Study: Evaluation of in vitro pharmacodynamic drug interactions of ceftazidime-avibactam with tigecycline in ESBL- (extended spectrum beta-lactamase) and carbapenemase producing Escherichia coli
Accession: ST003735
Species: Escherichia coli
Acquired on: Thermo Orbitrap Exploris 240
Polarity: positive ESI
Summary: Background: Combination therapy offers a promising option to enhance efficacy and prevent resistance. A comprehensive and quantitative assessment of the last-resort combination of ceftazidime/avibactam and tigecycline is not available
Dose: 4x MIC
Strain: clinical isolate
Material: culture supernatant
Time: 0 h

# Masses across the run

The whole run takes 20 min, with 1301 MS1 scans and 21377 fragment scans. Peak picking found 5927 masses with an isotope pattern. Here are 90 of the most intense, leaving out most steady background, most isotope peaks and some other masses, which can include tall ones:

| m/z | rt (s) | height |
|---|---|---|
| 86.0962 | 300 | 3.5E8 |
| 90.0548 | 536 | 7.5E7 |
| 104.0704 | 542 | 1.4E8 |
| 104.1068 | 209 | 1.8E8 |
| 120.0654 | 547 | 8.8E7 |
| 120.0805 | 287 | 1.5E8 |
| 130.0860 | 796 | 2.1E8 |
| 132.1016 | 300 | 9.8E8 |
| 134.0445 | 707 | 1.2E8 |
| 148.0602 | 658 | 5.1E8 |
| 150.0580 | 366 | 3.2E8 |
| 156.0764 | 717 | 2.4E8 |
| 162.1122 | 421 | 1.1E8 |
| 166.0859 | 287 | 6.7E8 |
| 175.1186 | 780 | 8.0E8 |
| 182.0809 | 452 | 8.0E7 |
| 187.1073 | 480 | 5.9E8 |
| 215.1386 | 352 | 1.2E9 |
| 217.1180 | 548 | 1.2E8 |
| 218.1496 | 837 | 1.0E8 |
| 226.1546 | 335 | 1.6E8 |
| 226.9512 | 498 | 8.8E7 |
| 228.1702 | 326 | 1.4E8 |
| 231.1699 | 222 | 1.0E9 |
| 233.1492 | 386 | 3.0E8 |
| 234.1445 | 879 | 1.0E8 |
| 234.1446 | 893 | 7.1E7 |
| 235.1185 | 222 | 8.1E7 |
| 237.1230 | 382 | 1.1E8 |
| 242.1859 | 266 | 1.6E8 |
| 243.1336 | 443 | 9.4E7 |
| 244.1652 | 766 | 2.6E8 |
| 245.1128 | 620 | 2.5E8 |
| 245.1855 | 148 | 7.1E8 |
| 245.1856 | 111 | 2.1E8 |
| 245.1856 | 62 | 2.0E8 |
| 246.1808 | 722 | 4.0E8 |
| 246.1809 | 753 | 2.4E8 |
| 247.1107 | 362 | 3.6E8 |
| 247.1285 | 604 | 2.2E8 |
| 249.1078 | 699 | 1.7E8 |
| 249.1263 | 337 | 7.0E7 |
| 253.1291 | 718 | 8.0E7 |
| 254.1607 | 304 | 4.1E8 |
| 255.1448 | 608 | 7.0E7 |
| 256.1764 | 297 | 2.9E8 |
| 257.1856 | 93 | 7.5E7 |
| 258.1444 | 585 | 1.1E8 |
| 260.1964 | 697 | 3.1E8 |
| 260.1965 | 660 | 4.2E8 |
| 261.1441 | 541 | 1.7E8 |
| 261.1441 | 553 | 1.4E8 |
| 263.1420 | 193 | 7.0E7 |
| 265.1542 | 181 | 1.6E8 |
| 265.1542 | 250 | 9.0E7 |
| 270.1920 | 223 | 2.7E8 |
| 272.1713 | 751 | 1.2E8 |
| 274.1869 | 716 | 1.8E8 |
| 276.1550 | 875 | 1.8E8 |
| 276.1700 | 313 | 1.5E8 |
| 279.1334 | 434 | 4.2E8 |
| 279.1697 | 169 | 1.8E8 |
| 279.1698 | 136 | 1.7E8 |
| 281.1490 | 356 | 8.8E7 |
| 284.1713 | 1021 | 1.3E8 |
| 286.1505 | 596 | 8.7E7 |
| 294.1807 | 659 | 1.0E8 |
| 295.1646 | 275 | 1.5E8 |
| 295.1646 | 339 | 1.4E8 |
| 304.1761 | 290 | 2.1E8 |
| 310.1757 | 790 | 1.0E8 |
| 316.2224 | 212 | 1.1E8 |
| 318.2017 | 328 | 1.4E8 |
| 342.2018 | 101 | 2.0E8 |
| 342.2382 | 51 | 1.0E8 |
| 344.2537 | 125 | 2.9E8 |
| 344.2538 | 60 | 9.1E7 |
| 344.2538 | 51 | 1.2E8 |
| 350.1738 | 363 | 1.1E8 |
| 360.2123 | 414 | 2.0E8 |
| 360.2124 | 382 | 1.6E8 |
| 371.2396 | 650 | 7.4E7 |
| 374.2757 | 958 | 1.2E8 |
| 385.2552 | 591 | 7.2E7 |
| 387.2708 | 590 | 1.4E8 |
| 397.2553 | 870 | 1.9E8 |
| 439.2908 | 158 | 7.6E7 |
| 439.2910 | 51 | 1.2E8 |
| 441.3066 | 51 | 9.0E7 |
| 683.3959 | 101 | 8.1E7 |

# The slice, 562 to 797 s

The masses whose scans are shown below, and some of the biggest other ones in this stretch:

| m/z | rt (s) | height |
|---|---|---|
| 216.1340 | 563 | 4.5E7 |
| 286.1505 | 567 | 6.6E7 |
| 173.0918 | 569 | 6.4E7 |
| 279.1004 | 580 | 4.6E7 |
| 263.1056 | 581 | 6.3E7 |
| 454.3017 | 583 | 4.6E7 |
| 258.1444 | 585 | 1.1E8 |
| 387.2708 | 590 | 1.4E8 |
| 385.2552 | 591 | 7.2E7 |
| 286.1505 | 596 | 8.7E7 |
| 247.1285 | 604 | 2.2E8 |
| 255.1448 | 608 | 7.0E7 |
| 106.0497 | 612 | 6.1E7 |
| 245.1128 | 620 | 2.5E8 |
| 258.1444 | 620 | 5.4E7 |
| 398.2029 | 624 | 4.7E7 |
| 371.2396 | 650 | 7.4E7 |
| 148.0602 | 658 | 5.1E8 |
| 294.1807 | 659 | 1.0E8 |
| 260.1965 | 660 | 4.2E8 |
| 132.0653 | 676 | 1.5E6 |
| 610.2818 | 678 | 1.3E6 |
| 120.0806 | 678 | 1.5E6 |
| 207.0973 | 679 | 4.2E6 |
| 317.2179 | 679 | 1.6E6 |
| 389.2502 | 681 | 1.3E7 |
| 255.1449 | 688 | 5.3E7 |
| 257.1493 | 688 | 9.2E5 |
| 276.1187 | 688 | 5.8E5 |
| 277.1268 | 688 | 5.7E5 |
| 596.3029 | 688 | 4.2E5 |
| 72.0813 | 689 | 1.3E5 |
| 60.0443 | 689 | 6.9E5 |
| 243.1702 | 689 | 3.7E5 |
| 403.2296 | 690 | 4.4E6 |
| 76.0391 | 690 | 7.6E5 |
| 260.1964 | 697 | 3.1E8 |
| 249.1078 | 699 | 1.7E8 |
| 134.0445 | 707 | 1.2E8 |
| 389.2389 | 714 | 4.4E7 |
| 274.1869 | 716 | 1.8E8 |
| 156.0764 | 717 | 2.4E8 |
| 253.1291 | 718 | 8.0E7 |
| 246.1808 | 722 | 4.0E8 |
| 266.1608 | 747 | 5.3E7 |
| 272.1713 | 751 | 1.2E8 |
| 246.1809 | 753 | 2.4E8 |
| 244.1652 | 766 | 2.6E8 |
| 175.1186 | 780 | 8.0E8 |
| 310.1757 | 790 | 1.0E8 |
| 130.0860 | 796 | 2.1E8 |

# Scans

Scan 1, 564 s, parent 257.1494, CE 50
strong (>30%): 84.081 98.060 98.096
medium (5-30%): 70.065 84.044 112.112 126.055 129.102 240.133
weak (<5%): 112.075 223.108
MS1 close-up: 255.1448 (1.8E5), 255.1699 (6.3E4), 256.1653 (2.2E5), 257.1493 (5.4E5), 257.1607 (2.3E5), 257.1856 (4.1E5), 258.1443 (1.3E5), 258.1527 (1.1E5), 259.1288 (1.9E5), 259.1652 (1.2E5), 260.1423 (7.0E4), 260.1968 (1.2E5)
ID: Peaks explained: 129.102 C6H13N2O+, 98.096 C6H12N+, 98.060 C5H8NO+, 84.081 C5H10N+. Ion C12H21N2O4+, likely [M+H]+ of C12H20N2O4; structure open. Class: Carboxylic acids and derivatives. The spectrum may be mixed.
Possible structures for C12H20N2O4 [M+H]+ (probability):
  10% CCC(C)C(NC(=O)CN1CCCC1=O)C(=O)O
  6% CC(C)CC(NC(=O)C1CCCN1C=O)C(=O)O (in silico)
  5% CCC(C)C(NC(=O)C1CCCN1C=O)C(=O)O (in silico)
  3% CC(C)CC(NC(=O)CN1CCCC1=O)C(=O)O
  76% none of these

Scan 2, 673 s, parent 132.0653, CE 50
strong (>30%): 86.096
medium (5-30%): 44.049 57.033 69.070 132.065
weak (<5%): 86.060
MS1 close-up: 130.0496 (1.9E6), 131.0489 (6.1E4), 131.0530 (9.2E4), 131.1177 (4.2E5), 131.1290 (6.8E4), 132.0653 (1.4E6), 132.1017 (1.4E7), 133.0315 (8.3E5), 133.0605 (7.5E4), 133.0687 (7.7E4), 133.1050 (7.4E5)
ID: Peaks explained: 57.033 C3H5O+, 44.049 C2H6N+. Ion formula C5H10NO3+; adduct and structure open. Some main peaks are unassigned, so the spectrum may be mixed. The spectrum may be mixed.

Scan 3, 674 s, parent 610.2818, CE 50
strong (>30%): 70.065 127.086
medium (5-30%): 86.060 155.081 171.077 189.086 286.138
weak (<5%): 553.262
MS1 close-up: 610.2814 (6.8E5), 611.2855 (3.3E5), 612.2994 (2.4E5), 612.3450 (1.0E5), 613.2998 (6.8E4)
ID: Tentatively NCC(=O)N1CCCC1C(=O)N1CC(O)CC1C(=O)NCC(=O)N1CCCC1C(=O)N1CC(O)CC1C(=O)NCC(=O)O or a related isomer (C26H39N7O10, [M+H]+). Class: Carboxylic acids and derivatives.

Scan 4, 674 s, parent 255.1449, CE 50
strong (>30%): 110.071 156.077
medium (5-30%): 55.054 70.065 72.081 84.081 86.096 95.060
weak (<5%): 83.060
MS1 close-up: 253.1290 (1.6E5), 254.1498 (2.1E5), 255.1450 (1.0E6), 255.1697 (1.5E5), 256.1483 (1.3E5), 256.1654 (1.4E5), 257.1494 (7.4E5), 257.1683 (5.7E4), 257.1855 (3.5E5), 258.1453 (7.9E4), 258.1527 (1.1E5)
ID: Assigned product ions: 156.077 C6H10N3O2+, 110.071 C5H8N3+, 95.060 C5H7N2+, 84.081 C5H10N+, 72.081 C4H10N+, 55.054 C4H7+. [M+H]+ of C11H18N4O3; probably valylhistidine, CC(C)C(N)C(=O)NC(Cc1cnc[nH]1)C(=O)O or a near isomer. Class: Carboxylic acids and derivatives.

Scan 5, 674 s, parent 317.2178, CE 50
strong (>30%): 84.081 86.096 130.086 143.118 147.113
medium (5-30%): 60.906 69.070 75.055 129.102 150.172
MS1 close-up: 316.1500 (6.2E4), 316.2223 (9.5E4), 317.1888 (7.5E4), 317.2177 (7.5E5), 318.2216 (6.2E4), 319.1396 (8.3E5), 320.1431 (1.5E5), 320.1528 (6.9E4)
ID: Assigned ions: 86.096 C5H12N+, 84.081 C5H10N+. Tentatively glycylisoleucyllysine, CCC(C)C(NC(=O)CN)C(=O)NC(CCCCN)C(=O)O or a related isomer (C14H28N4O4, [M+H]+). Class: Polypeptides.
Possible structures for C14H28N4O4 [M+H]+ (probability):
  9% glycylisoleucyllysine, CCC(C)C(NC(=O)CN)C(=O)NC(CCCCN)C(=O)O
  4% glycylleucyllysine, CC(C)CC(NC(=O)CN)C(=O)NC(CCCCN)C(=O)O
  87% none of these

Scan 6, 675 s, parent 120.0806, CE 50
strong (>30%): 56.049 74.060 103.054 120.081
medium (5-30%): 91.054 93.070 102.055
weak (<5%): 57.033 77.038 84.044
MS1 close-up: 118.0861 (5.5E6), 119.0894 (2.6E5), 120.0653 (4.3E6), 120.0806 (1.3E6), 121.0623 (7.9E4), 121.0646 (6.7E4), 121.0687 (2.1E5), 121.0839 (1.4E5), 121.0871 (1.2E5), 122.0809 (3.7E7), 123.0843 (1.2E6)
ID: Neutral losses: NH3 to 103.054. Fragment formulas: 103.054 C8H7+, 93.070 C7H9+, 91.054 C7H7+, 77.038 C6H5+, 56.049 C3H6N+. Ion formula C8H10N+; adduct and structure open. May be an in-source fragment. The spectrum may be mixed.

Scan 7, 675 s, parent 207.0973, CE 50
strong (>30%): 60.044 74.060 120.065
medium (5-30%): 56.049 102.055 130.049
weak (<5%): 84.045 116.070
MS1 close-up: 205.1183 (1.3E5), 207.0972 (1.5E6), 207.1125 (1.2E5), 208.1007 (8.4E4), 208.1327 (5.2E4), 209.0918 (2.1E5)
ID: Peaks explained: 130.049 C5H8NO3+, 120.065 C4H10NO3+, 102.055 C4H8NO2+, 74.060 C3H8NO+, 60.044 C2H6NO+, 56.049 C3H6N+. [M+H]+ of C7H14N2O5; probably Serinylthreonine, CC(O)C(NC(=O)C(N)CO)C(=O)O or a near isomer. Class: Carboxylic acids and derivatives.

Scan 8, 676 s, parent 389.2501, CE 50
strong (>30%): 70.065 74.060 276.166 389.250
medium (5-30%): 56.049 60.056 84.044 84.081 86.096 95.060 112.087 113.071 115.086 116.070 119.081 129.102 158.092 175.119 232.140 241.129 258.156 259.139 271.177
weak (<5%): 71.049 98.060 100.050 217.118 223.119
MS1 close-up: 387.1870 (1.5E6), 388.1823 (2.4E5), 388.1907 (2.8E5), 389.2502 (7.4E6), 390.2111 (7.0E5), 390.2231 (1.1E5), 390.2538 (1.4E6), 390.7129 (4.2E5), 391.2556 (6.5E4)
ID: Fragment formulas: 276.166 C10H22N5O4+, 241.129 C10H17N4O3+, 175.119 C6H15N4O2+, 115.086 C5H11N2O+, 74.060 C3H8NO+, 70.065 C4H8N+. Tentatively threonylisoleucylarginine, CCC(C)C(NC(=O)C(N)C(C)O)C(=O)NC(CCCN=C(N)N)C(=O)O or a related isomer (C16H32N6O5, [M+H]+). Class: Polypeptides.

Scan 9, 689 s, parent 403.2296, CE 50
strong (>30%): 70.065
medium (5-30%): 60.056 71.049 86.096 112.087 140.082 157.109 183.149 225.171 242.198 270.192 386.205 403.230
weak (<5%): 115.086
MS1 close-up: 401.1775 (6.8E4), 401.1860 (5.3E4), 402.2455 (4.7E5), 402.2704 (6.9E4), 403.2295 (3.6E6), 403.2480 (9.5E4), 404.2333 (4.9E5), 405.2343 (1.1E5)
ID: Assigned ions: 225.171 C11H21N4O+, 183.149 C10H19N2O+, 112.087 C5H10N3+, 86.096 C5H12N+, 71.049 C4H7O+, 70.065 C4H8N+. Tentatively Arg-Ile-Asp, CCC(C)C(NC(=O)C(N)CCCN=C(N)N)C(=O)NC(CC(=O)O)C(=O)O or a related isomer (C16H30N6O6, [M+H]+). Class: Polypeptides.
Possible structures for C16H30N6O6 [M+H]+ (probability):
  27% Arg-Ile-Asp, CCC(C)C(NC(=O)C(N)CCCN=C(N)N)C(=O)NC(CC(=O)O)C(=O)O
  6% Arg-Leu-Asp, CC(C)CC(NC(=O)C(N)CCCN=C(N)N)C(=O)NC(CC(=O)O)C(=O)O
  67% none of these

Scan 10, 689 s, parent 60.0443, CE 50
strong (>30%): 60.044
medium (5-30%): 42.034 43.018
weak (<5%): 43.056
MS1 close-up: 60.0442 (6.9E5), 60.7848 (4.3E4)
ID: Neutral losses: NH3 to 43.018, H2O to 42.034. Assigned product ions: 43.018 C2H3O+, 42.034 C2H4N+. Ion formula C2H6NO+; adduct and structure open. May be an in-source fragment.

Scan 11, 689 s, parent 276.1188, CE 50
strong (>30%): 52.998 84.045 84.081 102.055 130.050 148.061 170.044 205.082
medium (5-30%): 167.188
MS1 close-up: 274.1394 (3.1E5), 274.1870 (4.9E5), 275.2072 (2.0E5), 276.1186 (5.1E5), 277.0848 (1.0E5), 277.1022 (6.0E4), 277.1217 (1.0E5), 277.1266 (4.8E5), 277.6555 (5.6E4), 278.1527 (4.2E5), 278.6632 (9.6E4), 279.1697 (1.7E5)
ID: Ion formula C10H18N3O6+; adduct and structure open. Class: Carboxylic acids and derivatives.

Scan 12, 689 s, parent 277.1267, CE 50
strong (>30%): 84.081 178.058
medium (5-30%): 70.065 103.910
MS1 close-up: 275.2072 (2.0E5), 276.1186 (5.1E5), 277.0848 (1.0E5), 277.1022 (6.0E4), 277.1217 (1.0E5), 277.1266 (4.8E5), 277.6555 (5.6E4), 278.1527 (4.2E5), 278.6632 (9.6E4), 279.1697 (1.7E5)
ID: This mass peaks at the same time as that of scan 4, and together they fit one molecule, C11H18N4O3, as [M+H]+ there and [M+Na]+ here. The ion is then C11H18N4NaO3+.

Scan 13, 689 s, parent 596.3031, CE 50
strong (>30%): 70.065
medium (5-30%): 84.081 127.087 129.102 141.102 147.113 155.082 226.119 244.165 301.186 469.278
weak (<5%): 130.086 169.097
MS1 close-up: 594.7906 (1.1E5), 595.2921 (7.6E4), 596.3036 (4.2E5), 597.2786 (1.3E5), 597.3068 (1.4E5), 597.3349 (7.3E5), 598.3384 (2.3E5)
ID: Low-mass fragments fit 147.113 C6H15N2O2+, 129.102 C6H13N2O+, 127.087 C6H11N2O+, 84.081 C5H10N+, 70.065 C4H8N+. Candidate ion formulas, none certain: C26H42N7O9+ 0.16. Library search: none.

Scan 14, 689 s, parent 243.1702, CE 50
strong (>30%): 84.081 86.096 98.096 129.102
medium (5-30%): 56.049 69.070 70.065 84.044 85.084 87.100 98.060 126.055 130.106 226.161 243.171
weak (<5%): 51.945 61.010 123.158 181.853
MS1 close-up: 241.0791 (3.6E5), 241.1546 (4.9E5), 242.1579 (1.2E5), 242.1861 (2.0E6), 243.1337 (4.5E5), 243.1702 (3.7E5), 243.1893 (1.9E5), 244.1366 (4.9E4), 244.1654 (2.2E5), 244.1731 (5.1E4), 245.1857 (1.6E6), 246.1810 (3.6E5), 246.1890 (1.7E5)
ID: Assigned product ions: 98.096 C6H12N+, 86.096 C5H12N+, 84.081 C5H10N+. Ion C12H23N2O3+, likely [M+H]+ of C12H22N2O3; structure open. Class: Carboxylic acids and derivatives. The spectrum may be mixed.

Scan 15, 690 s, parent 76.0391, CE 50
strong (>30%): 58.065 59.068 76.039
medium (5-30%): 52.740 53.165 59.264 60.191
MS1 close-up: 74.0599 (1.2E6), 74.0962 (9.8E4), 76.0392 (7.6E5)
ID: Ion formula probably C2H6NO2+. Some main peaks are unassigned, so the spectrum may be mixed.

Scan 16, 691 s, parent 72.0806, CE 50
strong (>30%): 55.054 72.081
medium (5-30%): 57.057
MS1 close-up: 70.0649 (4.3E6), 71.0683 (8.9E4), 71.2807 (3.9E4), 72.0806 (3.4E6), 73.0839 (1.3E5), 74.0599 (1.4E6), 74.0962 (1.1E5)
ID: This mass peaks at the same time as that of scan 4, which has this ion among its fragments, so it may be a piece broken off in the ion source. Without that clue: Neutral losses: NH3 to 55.054. Ion formula C4H10N+; adduct and structure open. May be an in-source fragment.

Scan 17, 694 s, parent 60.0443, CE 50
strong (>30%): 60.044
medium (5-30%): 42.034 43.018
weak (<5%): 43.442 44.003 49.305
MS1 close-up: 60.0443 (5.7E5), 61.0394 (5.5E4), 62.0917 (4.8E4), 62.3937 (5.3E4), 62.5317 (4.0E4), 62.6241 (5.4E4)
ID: Neutral losses: NH3 to 43.018, H2O to 42.034. Peaks explained: 43.018 C2H3O+, 42.034 C2H4N+. Ion formula C2H6NO+; adduct and structure open. May be an in-source fragment.

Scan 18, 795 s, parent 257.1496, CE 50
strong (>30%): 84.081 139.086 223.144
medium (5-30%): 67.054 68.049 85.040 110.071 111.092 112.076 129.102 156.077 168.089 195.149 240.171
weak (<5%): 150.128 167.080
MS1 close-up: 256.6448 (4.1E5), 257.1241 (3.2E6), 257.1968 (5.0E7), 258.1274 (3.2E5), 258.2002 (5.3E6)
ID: Ion formula probably C12H21N2O4+. Class: Carboxylic acids and derivatives. A better scan would help confirm this. The spectrum may be mixed.

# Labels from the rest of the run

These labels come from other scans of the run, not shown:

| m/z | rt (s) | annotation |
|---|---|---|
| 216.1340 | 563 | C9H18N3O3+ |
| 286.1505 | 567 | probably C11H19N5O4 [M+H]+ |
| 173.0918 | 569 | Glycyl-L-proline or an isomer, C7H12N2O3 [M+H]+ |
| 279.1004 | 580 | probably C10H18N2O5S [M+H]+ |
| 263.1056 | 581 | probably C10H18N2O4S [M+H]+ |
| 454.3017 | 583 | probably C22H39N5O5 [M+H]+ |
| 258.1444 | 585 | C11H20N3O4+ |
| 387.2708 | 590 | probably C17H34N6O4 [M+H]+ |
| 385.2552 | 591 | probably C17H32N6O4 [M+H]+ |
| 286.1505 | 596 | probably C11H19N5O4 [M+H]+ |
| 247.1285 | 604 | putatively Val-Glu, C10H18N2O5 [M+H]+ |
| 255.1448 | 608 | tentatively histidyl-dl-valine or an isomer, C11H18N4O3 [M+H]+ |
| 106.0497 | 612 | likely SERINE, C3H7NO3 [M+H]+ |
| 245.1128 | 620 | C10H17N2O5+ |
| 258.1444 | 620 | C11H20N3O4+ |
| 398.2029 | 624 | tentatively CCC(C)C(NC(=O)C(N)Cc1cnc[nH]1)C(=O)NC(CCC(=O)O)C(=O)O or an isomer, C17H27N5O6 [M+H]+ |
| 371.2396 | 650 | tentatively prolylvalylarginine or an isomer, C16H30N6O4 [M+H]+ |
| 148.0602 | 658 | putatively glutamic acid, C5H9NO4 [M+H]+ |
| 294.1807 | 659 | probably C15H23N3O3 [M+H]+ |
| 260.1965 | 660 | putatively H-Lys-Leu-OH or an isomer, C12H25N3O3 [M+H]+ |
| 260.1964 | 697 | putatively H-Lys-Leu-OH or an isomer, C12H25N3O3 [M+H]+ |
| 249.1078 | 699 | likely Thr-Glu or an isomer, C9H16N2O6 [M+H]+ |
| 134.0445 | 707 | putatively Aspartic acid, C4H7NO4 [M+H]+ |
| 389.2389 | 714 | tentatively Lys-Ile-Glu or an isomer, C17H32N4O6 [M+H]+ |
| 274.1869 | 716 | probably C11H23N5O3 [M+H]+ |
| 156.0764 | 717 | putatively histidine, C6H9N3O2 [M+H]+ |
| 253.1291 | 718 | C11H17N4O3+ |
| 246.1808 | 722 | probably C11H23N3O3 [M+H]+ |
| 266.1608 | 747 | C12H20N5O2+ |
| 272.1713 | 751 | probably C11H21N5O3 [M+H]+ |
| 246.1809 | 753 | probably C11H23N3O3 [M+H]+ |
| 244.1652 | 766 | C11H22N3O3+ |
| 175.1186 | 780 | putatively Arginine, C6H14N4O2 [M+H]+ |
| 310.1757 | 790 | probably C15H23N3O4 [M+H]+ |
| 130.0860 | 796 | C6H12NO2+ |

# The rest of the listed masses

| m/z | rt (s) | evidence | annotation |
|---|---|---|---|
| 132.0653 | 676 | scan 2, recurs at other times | probably C5H10NO3+ (the spectrum may be mixed) (perhaps background, or a peak's tail) |
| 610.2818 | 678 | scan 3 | tentatively NCC(=O)N1CCCC1C(=O)N1CC(O)CC1C(=O)NCC(=O)N1CCCC1C(=O)N1CC(O)CC1C(=O)NCC(=O)O or an isomer, C26H39N7O10 [M+H]+ |
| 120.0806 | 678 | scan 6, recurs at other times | C8H10N+ (the spectrum may be mixed) (perhaps background, or a peak's tail) |
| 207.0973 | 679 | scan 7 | likely Serinylthreonine or an isomer, C7H14N2O5 [M+H]+ |
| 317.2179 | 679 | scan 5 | tentatively glycylisoleucyllysine or an isomer, C14H28N4O4 [M+H]+ |
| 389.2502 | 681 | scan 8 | tentatively threonylisoleucylarginine or an isomer, C16H32N6O5 [M+H]+ |
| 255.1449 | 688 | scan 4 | likely valylhistidine or an isomer, C11H18N4O3 [M+H]+ |
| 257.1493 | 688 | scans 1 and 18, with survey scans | probably an isotope peak of 255.1449, and not the ion that its scan alone suggests |
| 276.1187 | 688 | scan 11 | C10H18N3O6+ |
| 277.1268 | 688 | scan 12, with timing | probably [M+Na]+ of the molecule that gives 255.1449 (likely valylhistidine or an isomer) |
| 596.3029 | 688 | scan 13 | unlabelled |
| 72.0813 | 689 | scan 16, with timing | C4H10N+, probably an in-source fragment of the molecule that gives 255.1449 (likely valylhistidine or an isomer) |
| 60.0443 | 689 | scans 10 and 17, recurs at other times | C2H6NO+ (perhaps background, or a peak's tail) |
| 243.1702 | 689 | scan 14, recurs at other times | probably C12H22N2O3 [M+H]+ (the spectrum may be mixed) (perhaps background, or a peak's tail) |
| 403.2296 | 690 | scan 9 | tentatively Arg-Ile-Asp or an isomer, C16H30N6O6 [M+H]+ |
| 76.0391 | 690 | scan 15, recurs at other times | tentatively C2H6NO2+ (the spectrum may be mixed) (perhaps background, or a peak's tail) |

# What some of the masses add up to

- At 688 s, 3 masses probably come from one molecule, likely valylhistidine or an isomer (C11H18N4O3): 255.1449 [M+H]+, 277.1268 [M+Na]+ and 72.0813 fragment.